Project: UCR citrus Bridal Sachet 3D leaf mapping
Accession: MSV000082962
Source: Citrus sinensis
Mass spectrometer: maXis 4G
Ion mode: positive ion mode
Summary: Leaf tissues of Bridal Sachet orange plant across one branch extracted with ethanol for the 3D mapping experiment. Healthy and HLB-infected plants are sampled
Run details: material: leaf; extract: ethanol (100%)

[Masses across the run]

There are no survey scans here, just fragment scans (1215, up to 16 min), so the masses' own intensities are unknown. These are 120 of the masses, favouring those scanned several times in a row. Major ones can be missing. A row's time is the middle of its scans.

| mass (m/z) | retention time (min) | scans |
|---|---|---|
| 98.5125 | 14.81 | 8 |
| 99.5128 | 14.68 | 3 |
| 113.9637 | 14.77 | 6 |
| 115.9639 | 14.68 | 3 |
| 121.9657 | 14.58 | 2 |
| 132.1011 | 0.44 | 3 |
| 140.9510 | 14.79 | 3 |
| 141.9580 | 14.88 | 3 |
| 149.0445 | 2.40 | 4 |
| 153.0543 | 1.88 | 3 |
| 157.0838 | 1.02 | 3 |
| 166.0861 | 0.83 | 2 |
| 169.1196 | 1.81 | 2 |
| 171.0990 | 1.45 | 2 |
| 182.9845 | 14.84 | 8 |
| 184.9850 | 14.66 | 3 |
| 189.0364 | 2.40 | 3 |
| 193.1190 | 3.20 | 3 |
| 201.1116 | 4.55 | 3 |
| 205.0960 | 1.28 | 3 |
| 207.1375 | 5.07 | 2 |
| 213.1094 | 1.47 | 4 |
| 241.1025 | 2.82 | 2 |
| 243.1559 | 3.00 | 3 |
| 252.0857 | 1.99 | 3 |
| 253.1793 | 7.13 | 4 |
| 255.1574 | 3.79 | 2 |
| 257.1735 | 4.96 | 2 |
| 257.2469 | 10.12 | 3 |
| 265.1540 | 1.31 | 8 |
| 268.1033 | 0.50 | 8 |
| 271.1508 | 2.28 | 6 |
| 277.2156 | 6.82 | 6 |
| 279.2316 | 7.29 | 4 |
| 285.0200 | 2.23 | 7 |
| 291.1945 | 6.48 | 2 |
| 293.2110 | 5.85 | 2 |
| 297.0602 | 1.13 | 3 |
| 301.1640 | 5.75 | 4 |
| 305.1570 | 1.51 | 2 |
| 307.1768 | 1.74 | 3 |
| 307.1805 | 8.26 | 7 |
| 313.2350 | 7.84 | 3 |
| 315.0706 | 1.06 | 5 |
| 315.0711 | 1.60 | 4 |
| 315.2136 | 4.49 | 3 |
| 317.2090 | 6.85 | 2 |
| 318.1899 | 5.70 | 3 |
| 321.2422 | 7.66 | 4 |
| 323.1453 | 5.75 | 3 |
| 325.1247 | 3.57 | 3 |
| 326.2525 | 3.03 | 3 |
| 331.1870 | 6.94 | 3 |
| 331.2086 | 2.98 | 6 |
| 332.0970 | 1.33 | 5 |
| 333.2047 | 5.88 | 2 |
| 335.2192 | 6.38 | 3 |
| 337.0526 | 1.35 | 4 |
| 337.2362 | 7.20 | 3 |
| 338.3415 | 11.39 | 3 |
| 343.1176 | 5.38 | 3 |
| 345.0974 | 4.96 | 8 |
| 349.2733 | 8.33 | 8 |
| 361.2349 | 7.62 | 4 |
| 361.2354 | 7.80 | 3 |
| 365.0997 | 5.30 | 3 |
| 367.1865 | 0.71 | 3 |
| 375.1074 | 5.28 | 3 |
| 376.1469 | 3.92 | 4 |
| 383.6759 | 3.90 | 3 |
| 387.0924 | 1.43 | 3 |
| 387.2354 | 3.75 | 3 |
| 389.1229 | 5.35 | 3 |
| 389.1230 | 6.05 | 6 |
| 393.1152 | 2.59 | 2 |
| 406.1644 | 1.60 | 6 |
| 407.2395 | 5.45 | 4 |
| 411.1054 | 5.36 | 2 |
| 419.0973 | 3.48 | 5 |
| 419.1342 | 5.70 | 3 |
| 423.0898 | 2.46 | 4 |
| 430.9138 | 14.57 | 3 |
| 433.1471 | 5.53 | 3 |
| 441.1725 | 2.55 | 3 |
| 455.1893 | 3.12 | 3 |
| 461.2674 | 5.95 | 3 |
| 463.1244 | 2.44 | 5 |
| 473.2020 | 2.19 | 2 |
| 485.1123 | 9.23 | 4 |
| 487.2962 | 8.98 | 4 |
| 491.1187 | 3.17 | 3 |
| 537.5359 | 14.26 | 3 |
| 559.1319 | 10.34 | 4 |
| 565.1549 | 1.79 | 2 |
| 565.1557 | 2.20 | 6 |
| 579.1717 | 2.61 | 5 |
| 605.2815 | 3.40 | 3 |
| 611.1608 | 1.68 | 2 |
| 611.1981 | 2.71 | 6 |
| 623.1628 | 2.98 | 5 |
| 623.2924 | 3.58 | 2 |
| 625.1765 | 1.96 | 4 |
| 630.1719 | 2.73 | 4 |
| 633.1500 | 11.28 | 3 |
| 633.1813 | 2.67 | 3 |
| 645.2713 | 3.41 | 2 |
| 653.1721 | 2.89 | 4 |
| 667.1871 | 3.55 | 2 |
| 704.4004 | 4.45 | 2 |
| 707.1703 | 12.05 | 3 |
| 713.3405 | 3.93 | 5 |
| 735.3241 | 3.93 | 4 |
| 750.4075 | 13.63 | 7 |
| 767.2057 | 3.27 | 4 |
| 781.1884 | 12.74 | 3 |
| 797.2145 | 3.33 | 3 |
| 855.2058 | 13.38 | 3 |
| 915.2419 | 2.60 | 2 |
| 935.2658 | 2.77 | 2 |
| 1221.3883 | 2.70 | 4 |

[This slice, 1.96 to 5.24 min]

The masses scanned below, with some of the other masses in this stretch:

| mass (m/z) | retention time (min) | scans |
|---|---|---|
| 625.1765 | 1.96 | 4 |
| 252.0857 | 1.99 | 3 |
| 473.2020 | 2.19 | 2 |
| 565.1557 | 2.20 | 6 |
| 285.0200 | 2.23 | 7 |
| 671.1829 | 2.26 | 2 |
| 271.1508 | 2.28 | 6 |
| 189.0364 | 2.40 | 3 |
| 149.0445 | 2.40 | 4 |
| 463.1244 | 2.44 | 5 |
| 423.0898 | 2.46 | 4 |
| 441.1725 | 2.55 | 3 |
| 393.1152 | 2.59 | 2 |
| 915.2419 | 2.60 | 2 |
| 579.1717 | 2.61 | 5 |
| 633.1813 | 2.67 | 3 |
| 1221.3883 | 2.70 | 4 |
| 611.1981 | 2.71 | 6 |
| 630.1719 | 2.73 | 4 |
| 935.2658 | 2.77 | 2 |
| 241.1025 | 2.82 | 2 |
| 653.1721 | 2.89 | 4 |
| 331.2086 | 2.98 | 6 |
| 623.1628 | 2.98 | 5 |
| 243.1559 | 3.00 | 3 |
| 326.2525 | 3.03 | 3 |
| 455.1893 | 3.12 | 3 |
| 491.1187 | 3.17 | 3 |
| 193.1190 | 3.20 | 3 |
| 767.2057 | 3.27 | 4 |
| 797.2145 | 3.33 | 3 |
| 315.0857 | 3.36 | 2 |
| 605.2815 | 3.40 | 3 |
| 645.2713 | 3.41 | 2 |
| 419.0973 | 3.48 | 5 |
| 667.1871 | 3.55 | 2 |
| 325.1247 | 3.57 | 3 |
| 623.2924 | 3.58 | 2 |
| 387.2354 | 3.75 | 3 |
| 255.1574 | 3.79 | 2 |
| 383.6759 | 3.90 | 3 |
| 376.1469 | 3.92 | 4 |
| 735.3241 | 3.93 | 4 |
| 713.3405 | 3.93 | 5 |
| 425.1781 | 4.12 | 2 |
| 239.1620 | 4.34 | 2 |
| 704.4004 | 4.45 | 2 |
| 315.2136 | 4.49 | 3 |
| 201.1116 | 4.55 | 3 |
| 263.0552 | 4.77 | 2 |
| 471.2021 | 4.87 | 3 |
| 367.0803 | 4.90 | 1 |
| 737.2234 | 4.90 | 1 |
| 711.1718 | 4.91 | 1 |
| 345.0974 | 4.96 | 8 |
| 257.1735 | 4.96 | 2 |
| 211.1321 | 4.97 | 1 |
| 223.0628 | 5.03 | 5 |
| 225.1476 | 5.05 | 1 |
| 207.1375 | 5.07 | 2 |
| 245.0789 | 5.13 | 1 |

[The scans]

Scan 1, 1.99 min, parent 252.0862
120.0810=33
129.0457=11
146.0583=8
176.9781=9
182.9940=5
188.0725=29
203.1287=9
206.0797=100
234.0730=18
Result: [M+H]+ of C12H13NO5, probably n-carboxyacetyl-d-phenylalanine, O=C(O)CC(=O)NC(Cc1ccccc1)C(=O)O. Likely class: Carboxylic acids and derivatives.
Chance of each structure for C12H13NO5 [M+H]+: n-carboxyacetyl-d-phenylalanine, O=C(O)CC(=O)NC(Cc1ccccc1)C(=O)O 0.73; none of these 0.27
Peak assignments: 120.0810 C8H10N+ phenylalanine immonium; 146.0583 C9H8NO+ (C3H6O4 lost); 206.0797 C11H12NO3+ (CH2O2 lost); 234.0730 C12H12NO4+ (H2O lost)

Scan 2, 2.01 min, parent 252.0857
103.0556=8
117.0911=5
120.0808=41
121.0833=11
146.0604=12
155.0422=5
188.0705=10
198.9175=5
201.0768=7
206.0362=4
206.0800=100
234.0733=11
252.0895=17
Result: [M+H]+ of C12H13NO5, probably n-carboxyacetyl-d-phenylalanine, O=C(O)CC(=O)NC(Cc1ccccc1)C(=O)O. Likely class: Carboxylic acids and derivatives.
Chance of each structure for C12H13NO5 [M+H]+: n-carboxyacetyl-d-phenylalanine, O=C(O)CC(=O)NC(Cc1ccccc1)C(=O)O 0.73; none of these 0.27
Peak assignments: 120.0808 C8H10N+ phenylalanine immonium; 146.0604 C9H8NO+ (C3H6O4 lost); 188.0705 C11H10NO2+ (CH2O2 + H2O lost); 206.0800 C11H12NO3+ (CH2O2 lost); 234.0733 C12H12NO4+ (H2O lost)

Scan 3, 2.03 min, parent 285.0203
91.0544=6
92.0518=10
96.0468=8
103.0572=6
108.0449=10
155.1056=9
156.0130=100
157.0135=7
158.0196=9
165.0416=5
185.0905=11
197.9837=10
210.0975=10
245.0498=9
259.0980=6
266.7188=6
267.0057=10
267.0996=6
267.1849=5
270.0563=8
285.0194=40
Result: Composition C10H10ClN4O2S+; not identified further.

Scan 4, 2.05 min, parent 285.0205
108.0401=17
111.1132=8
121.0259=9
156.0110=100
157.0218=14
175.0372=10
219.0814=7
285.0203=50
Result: Tentatively Sulfachloropyridazine, Nc1ccc(S(=O)(=O)Nc2ccc(Cl)nn2)cc1 (C10H9ClN4O2S, [M+H]+). Likely class: Benzene and substituted derivatives.
Chance of each structure for C10H9ClN4O2S [M+H]+: Sulfachloropyridazine, Nc1ccc(S(=O)(=O)Nc2ccc(Cl)nn2)cc1 0.51; Sulfaclozine, Nc1ccc(S(=O)(=O)Nc2cncc(Cl)n2)cc1 0.29; sulfachlorpyrazine, Nc1ccc(S(=O)(=O)Nc2cnc(Cl)cn2)cc1 0.09; none of these 0.11
Peak assignments: 156.0110 C6H6NO2S+ (C4H4ClN3 lost); 285.0203 C10H10ClN4O2S+ (precursor)

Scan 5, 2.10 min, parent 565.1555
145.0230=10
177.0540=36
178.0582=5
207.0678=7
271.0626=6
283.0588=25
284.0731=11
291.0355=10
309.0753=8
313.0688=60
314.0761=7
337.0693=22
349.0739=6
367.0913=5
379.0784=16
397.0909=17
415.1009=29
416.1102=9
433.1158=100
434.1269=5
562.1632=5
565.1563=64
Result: Composition C26H29O14+; not identified further.
Peak assignments: 177.0540 C10H9O3+; 271.0626 C8H15O10+; 283.0588 C16H11O5+; 291.0355 C10H11O10+; 309.0753 C18H13O5+; 313.0688 C17H13O6+; 337.0693 C19H13O6+; 349.0739 C13H17O11+; 397.0909 C21H17O8+ (C5H12O6 lost); 415.1009 C21H19O9+ (C5H10O5 lost); 565.1563 C26H29O14+ (precursor)

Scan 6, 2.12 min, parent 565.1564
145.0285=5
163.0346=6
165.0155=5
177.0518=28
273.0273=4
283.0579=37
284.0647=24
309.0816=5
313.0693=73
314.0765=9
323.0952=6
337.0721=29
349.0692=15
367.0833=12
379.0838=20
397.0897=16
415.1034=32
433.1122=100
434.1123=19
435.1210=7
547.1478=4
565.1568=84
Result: Likely formula C26H28O14 ([M+H]+, ion C26H29O14+). Likely class: Flavonoids.
Chance of each structure for C26H28O14 [M+H]+: Isovitexin 2''-O-arabinoside, O=c1cc(-c2ccc(O)cc2)oc2cc(O)c(C3OC(CO)C(O)C(O)C3OC3OCC(O)C(O)C3O)c(O)c12 0.10; O=c1cc(-c2ccc(O)cc2)oc2c(C3OC(CO)C(O)C(O)C3OC3OCC(O)C(O)C3O)c(O)cc(O)c12 0.06; O=c1cc(-c2ccc(O)cc2)oc2c(C3OC(CO)C(O)C(O)C3OC3OC(CO)C(O)C3O)c(O)cc(O)c12 0.04; none of these 0.80
Peak assignments: 145.0285 C9H5O2+; 283.0579 C16H11O5+; 309.0816 C11H17O10+; 313.0693 C17H13O6+; 323.0952 C12H19O10+; 379.0838 C14H19O12+ (C12H10O2 lost); 397.0897 C21H17O8+ (C5H12O6 lost); 433.1122 C21H21O10+ (C5H8O4 lost); 547.1478 C26H27O13+ (H2O lost); 565.1568 C26H29O14+ (precursor)

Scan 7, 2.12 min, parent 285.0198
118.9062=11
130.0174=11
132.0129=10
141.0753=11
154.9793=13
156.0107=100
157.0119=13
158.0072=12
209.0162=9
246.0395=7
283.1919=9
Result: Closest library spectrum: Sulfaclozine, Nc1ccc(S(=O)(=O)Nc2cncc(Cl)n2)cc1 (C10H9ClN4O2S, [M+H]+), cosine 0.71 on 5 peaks; too weak to name it. Formula: undetermined.

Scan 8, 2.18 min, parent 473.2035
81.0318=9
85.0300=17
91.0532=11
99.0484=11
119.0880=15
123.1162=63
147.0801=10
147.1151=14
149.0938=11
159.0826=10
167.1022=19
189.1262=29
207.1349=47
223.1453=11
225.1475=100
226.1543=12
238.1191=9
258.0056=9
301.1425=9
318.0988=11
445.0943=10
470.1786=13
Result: Tentative composition C22H33O11+. This scan alone may not settle the call.
Peak assignments: 81.0318 C5H5O+; 91.0532 C7H7+; 123.1162 C9H15+; 147.0801 C10H11O+; 147.1151 C11H15+; 189.1262 C13H17O+; 223.1453 C17H19+; 225.1475 C13H21O3+

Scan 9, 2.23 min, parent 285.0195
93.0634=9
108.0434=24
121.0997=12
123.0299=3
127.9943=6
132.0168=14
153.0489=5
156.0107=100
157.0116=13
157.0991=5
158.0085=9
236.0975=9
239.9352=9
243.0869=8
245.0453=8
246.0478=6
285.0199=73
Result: Tentatively Sulfaclozine, Nc1ccc(S(=O)(=O)Nc2cncc(Cl)n2)cc1 or a related isomer (C10H9ClN4O2S, [M+H]+). Likely class: Benzene and substituted derivatives.
Peak assignments: 108.0434 C6H6NO+ (C4H4ClN3OS lost); 153.0489 C7H9N2S+ (C3HClN2O2 lost); 156.0107 C6H6NO2S+ (C4H4ClN3 lost); 285.0199 C10H10ClN4O2S+ (precursor)

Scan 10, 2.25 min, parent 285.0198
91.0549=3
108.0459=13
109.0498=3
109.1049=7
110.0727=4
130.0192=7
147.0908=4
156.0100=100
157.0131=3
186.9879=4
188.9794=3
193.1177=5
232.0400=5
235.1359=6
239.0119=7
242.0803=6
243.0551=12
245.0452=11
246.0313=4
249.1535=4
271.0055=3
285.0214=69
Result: [M+H]+ of C10H9ClN4O2S; probably Sulfachloropyridazine, Nc1ccc(S(=O)(=O)Nc2ccc(Cl)nn2)cc1 or a near isomer. Likely class: Benzene and substituted derivatives.
Peak assignments: 156.0100 C6H6NO2S+ (C4H4ClN3 lost); 285.0214 C10H10ClN4O2S+ (precursor)

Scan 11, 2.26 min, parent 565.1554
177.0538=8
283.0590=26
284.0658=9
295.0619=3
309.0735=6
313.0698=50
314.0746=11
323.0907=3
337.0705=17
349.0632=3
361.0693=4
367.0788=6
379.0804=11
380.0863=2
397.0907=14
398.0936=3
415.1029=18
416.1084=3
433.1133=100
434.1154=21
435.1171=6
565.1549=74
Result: Likely formula C26H28O14 ([M+H]+, ion C26H29O14+).
Chance of each structure for C26H28O14 [M+H]+: Isovitexin 2''-O-arabinoside, O=c1cc(-c2ccc(O)cc2)oc2cc(O)c(C3OC(CO)C(O)C(O)C3OC3OCC(O)C(O)C3O)c(O)c12 0.10; O=c1cc(-c2ccc(O)cc2)oc2c(C3OC(CO)C(O)C(O)C3OC3OCC(O)C(O)C3O)c(O)cc(O)c12 0.06; O=c1cc(-c2ccc(O)cc2)oc2c(C3OC(CO)C(O)C(O)C3OC3OC(CO)C(O)C3O)c(O)cc(O)c12 0.04; none of these 0.80
Peak assignments: 177.0538 C10H9O3+; 283.0590 C16H11O5+; 309.0735 C18H13O5+; 313.0698 C17H13O6+; 337.0705 C19H13O6+; 367.0788 C20H15O7+ (C6H14O7 lost); 397.0907 C21H17O8+ (C5H12O6 lost); 433.1133 C21H21O10+ (C5H8O4 lost); 565.1549 C26H29O14+ (precursor)

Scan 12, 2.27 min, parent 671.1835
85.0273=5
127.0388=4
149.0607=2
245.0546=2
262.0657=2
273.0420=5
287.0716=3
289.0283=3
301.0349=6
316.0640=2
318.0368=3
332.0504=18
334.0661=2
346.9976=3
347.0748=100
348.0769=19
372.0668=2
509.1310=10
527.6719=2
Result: Likely formula C29H34O18 ([M+H]+, ion C29H35O18+). Likely class: Flavonoids.
Chance of each structure for C29H34O18 [M+H]+: COc1cc(-c2oc3cc(O)c(OC)c(O)c3c(=O)c2OC2OC(COC3OC(CO)C(O)C(O)C3O)C(O)C(O)C2O)ccc1O 0.08; Limocitrin 3-O-sophoroside, COc1cc(-c2oc3c(OC)c(O)cc(O)c3c(=O)c2OC2OC(CO)C(O)C(O)C2OC2OC(CO)C(O)C(O)C2O)ccc1O 0.03; COc1cc(-c2oc3c(OC)c(O)cc(O)c3c(=O)c2OC2OC(COC3OC(CO)C(O)C(O)C3O)C(O)C(O)C2O)ccc1O (in silico) 0.03; none of these 0.86
Peak assignments: 85.0273 C4H5O2+; 273.0420 C7H13O11+; 301.0349 C15H9O7+; 347.0748 C17H15O8+

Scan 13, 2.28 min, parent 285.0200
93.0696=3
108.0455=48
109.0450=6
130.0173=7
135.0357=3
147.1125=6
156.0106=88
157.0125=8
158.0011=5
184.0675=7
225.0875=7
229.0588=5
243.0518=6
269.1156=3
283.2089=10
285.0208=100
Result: Tentatively Sulfaclozine, Nc1ccc(S(=O)(=O)Nc2cncc(Cl)n2)cc1 or a related isomer (C10H9ClN4O2S, [M+H]+). Likely class: Benzene and substituted derivatives.
Peak assignments: 156.0106 C6H6NO2S+ (C4H4ClN3 lost); 285.0208 C10H10ClN4O2S+ (precursor)

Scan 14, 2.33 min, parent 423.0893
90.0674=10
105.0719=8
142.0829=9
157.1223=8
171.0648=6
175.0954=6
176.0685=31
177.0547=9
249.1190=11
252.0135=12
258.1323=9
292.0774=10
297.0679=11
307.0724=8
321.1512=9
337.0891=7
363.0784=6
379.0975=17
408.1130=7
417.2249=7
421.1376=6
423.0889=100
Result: Tentative composition C17H20NaO11+. This scan alone may not settle the call.

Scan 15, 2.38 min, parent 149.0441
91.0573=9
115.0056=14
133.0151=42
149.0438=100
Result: Composition C4H6N4NaO+; not identified further. This scan alone may not settle the call.

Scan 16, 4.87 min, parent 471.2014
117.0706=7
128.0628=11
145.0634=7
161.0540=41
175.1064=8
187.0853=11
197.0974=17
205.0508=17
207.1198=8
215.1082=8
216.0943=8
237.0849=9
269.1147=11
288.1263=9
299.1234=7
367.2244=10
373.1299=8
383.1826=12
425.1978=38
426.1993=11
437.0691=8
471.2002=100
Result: Tentative composition C26H31O8+.

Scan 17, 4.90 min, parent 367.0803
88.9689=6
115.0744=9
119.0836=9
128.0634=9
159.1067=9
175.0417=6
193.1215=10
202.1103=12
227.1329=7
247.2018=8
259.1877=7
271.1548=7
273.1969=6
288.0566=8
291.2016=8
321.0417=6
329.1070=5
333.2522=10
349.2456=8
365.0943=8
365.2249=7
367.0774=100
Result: Tentative composition C18H16NaO7+. This scan alone may not settle the call.

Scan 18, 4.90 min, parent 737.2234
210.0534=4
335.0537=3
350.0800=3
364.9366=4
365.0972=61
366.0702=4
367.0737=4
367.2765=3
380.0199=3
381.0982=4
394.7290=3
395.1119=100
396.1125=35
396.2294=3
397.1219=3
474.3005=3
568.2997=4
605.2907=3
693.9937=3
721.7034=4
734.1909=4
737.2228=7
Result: Tentative composition C32H42NaO18+. This scan alone may not settle the call.

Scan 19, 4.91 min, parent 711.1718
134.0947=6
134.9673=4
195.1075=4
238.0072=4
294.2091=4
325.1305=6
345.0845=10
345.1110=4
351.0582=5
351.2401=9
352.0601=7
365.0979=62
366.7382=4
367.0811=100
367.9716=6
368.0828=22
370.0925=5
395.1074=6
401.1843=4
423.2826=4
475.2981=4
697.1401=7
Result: Tentative composition C36H32NaO14+. This scan alone may not settle the call.
Peak assignments: 345.0845 C23H14NaO2+; 351.0582 C21H12NaO4+; 401.1843 C28H26NaO+

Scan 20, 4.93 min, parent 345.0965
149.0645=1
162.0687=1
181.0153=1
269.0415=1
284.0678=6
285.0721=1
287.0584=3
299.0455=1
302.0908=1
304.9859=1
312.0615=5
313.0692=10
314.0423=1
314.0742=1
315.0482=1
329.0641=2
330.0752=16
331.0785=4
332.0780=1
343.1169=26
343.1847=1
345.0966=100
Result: Composition C18H17O7+; not identified further. Likely class: Flavonoids.
Peak assignments: 313.0692 C17H13O6+ (CH4O lost); 315.0482 C16H11O7+ (C2H6 lost); 329.0641 C17H13O7+ (CH4 lost); 345.0966 C18H17O7+ (precursor)

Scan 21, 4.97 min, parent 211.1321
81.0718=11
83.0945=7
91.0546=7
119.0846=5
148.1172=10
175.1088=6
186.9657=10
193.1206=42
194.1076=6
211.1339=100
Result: Tentative composition C12H19O3+.
Chance of each structure for C12H18O3 [M+H]+: 4,7-dioxadispiro[4.0.56.35]tetradecan-14-one, O=C1CCC2(CCCCO2)C12CCCO2 0.19; sedanonic acid, CCCCC(=O)C1CCCC=C1C(=O)O 0.05; 1-(5-acetyl-9-oxabicyclo[3.3.1]nonan-1-yl)ethanone, CC(=O)C12CCCC(C(C)=O)(CCC1)O2 0.05; none of these 0.71
Peak assignments: 91.0546 C7H7+ (C5H12O3 lost); 119.0846 C9H11+ (C3H8O3 lost); 193.1206 C12H17O2+ (H2O lost); 211.1339 C12H19O3+ (precursor)

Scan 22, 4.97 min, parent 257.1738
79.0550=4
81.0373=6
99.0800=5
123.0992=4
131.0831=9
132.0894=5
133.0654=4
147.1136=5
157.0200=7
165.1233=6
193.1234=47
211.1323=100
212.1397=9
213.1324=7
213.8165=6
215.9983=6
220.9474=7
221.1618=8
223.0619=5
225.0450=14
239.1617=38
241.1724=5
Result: Likely formula C14H24O4 ([M+H]+, ion C14H25O4+).
Peak assignments: 79.0550 C6H7+ (C8H18O4 lost); 99.0800 C6H11O+ (C8H14O3 lost); 133.0654 C9H9O+; 193.1234 C12H17O2+; 211.1323 C12H19O3+ (C2H6O lost); 239.1617 C14H23O3+ (H2O lost)

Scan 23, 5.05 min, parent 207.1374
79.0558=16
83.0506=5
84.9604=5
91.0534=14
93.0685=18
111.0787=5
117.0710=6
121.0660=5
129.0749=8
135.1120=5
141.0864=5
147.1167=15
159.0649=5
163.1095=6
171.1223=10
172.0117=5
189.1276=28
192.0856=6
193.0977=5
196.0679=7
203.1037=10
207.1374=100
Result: Composition C13H19O2+; not identified further.

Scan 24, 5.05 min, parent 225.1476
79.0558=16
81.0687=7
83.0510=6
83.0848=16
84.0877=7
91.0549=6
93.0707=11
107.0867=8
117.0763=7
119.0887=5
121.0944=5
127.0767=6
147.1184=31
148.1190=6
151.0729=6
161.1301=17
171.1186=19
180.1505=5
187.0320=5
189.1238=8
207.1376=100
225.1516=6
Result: Likely formula C13H20O3 ([M+H]+, ion C13H21O3+).
Peak assignments: 81.0687 C6H9+ (C7H12O3 lost); 83.0848 C6H11+ (C7H10O3 lost); 91.0549 C7H7+ (C6H14O3 lost); 93.0707 C7H9+ (C6H12O3 lost); 207.1376 C13H19O2+ (H2O lost)

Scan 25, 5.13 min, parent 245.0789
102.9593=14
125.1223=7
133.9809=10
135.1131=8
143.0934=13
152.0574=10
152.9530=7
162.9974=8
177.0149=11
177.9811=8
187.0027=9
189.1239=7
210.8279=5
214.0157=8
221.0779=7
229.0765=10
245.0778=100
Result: Tentative composition C12H14NaO4+. This ion alone may not settle the call.

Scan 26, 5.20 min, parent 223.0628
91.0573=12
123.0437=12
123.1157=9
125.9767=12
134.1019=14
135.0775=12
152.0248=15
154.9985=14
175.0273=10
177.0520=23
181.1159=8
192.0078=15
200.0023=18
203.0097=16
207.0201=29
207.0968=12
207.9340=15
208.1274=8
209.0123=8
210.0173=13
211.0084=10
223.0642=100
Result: Reads as iron adduct ion (FeC7H19O4+). This scan alone may not settle the call.

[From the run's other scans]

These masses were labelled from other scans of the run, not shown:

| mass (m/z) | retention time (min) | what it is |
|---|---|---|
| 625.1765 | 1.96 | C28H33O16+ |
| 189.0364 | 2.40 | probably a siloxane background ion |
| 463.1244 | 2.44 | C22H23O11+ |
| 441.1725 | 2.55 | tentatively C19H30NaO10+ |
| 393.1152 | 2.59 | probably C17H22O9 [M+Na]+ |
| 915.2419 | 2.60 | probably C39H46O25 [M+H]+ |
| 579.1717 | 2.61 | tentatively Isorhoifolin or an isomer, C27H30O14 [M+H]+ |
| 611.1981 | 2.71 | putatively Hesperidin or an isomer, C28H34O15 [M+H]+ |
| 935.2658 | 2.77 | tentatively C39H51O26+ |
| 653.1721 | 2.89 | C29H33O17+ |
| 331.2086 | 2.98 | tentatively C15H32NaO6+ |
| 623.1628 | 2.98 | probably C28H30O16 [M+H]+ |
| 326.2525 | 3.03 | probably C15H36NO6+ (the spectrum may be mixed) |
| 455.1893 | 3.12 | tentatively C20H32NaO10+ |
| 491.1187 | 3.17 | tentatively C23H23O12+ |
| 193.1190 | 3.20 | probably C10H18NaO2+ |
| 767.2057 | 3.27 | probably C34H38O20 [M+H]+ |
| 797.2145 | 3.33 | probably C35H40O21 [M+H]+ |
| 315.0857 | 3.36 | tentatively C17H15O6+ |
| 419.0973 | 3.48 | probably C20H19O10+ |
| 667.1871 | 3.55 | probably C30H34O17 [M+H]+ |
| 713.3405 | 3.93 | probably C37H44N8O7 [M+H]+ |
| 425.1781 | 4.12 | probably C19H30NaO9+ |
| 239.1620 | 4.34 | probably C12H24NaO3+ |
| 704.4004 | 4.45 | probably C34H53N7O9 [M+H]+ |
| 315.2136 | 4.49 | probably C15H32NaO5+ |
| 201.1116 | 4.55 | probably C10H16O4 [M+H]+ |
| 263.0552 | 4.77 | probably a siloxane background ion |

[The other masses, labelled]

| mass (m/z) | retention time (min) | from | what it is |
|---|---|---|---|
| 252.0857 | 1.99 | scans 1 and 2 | likely n-carboxyacetyl-d-phenylalanine, C12H13NO5 [M+H]+ |
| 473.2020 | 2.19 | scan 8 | tentatively C22H33O11+ |
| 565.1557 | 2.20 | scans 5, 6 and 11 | probably C26H28O14 [M+H]+ |
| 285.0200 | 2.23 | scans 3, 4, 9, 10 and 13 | likely Sulfachloropyridazine or an isomer, C10H9ClN4O2S [M+H]+, often an added standard |
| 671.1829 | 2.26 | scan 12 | probably C29H34O18 [M+H]+ |
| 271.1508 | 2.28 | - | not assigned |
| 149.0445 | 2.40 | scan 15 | probably C4H6N4NaO+ |
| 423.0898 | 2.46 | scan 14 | tentatively C17H20NaO11+ |
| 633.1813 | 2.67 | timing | probably [M+Na]+ of the molecule that gives 611.1981 (putatively Hesperidin or an isomer) |
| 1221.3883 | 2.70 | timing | probably [2M+H]+ of the molecule that gives 611.1981 (putatively Hesperidin or an isomer) |
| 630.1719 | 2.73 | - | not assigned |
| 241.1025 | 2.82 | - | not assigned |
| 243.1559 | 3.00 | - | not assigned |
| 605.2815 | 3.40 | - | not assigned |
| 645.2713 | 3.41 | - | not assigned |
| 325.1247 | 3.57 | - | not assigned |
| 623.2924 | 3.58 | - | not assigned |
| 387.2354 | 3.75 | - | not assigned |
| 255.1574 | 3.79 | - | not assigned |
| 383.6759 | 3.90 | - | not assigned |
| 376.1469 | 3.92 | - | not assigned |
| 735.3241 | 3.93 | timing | probably [M+Na]+ of the molecule that gives 713.3405 (C37H44N8O7) |
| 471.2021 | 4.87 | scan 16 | tentatively C26H31O8+ |
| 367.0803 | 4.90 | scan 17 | tentatively C18H16NaO7+ |
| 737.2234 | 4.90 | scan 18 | tentatively C32H42NaO18+ |
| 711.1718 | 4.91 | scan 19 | tentatively C36H32NaO14+ |
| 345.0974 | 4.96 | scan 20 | C18H17O7+ |
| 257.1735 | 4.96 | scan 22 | probably C14H24O4 [M+H]+ |
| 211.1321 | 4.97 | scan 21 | tentatively C12H19O3+ |
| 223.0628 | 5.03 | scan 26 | probably an iron adduct ion |
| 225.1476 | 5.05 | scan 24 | probably C13H20O3 [M+H]+ |
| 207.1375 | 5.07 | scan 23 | probably C13H19O2+ |
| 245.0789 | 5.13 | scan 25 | tentatively C12H14NaO4+ |

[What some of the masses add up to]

- At 2.71 min, 3 masses probably come from one molecule, putatively Hesperidin or an isomer (C28H34O15): 611.1981 [M+H]+, 633.1813 [M+Na]+ and 1221.3883 [2M+H]+.
- At 3.93 min, 2 masses probably come from one molecule, C37H44N8O7: 713.3405 [M+H]+ and 735.3241 [M+Na]+.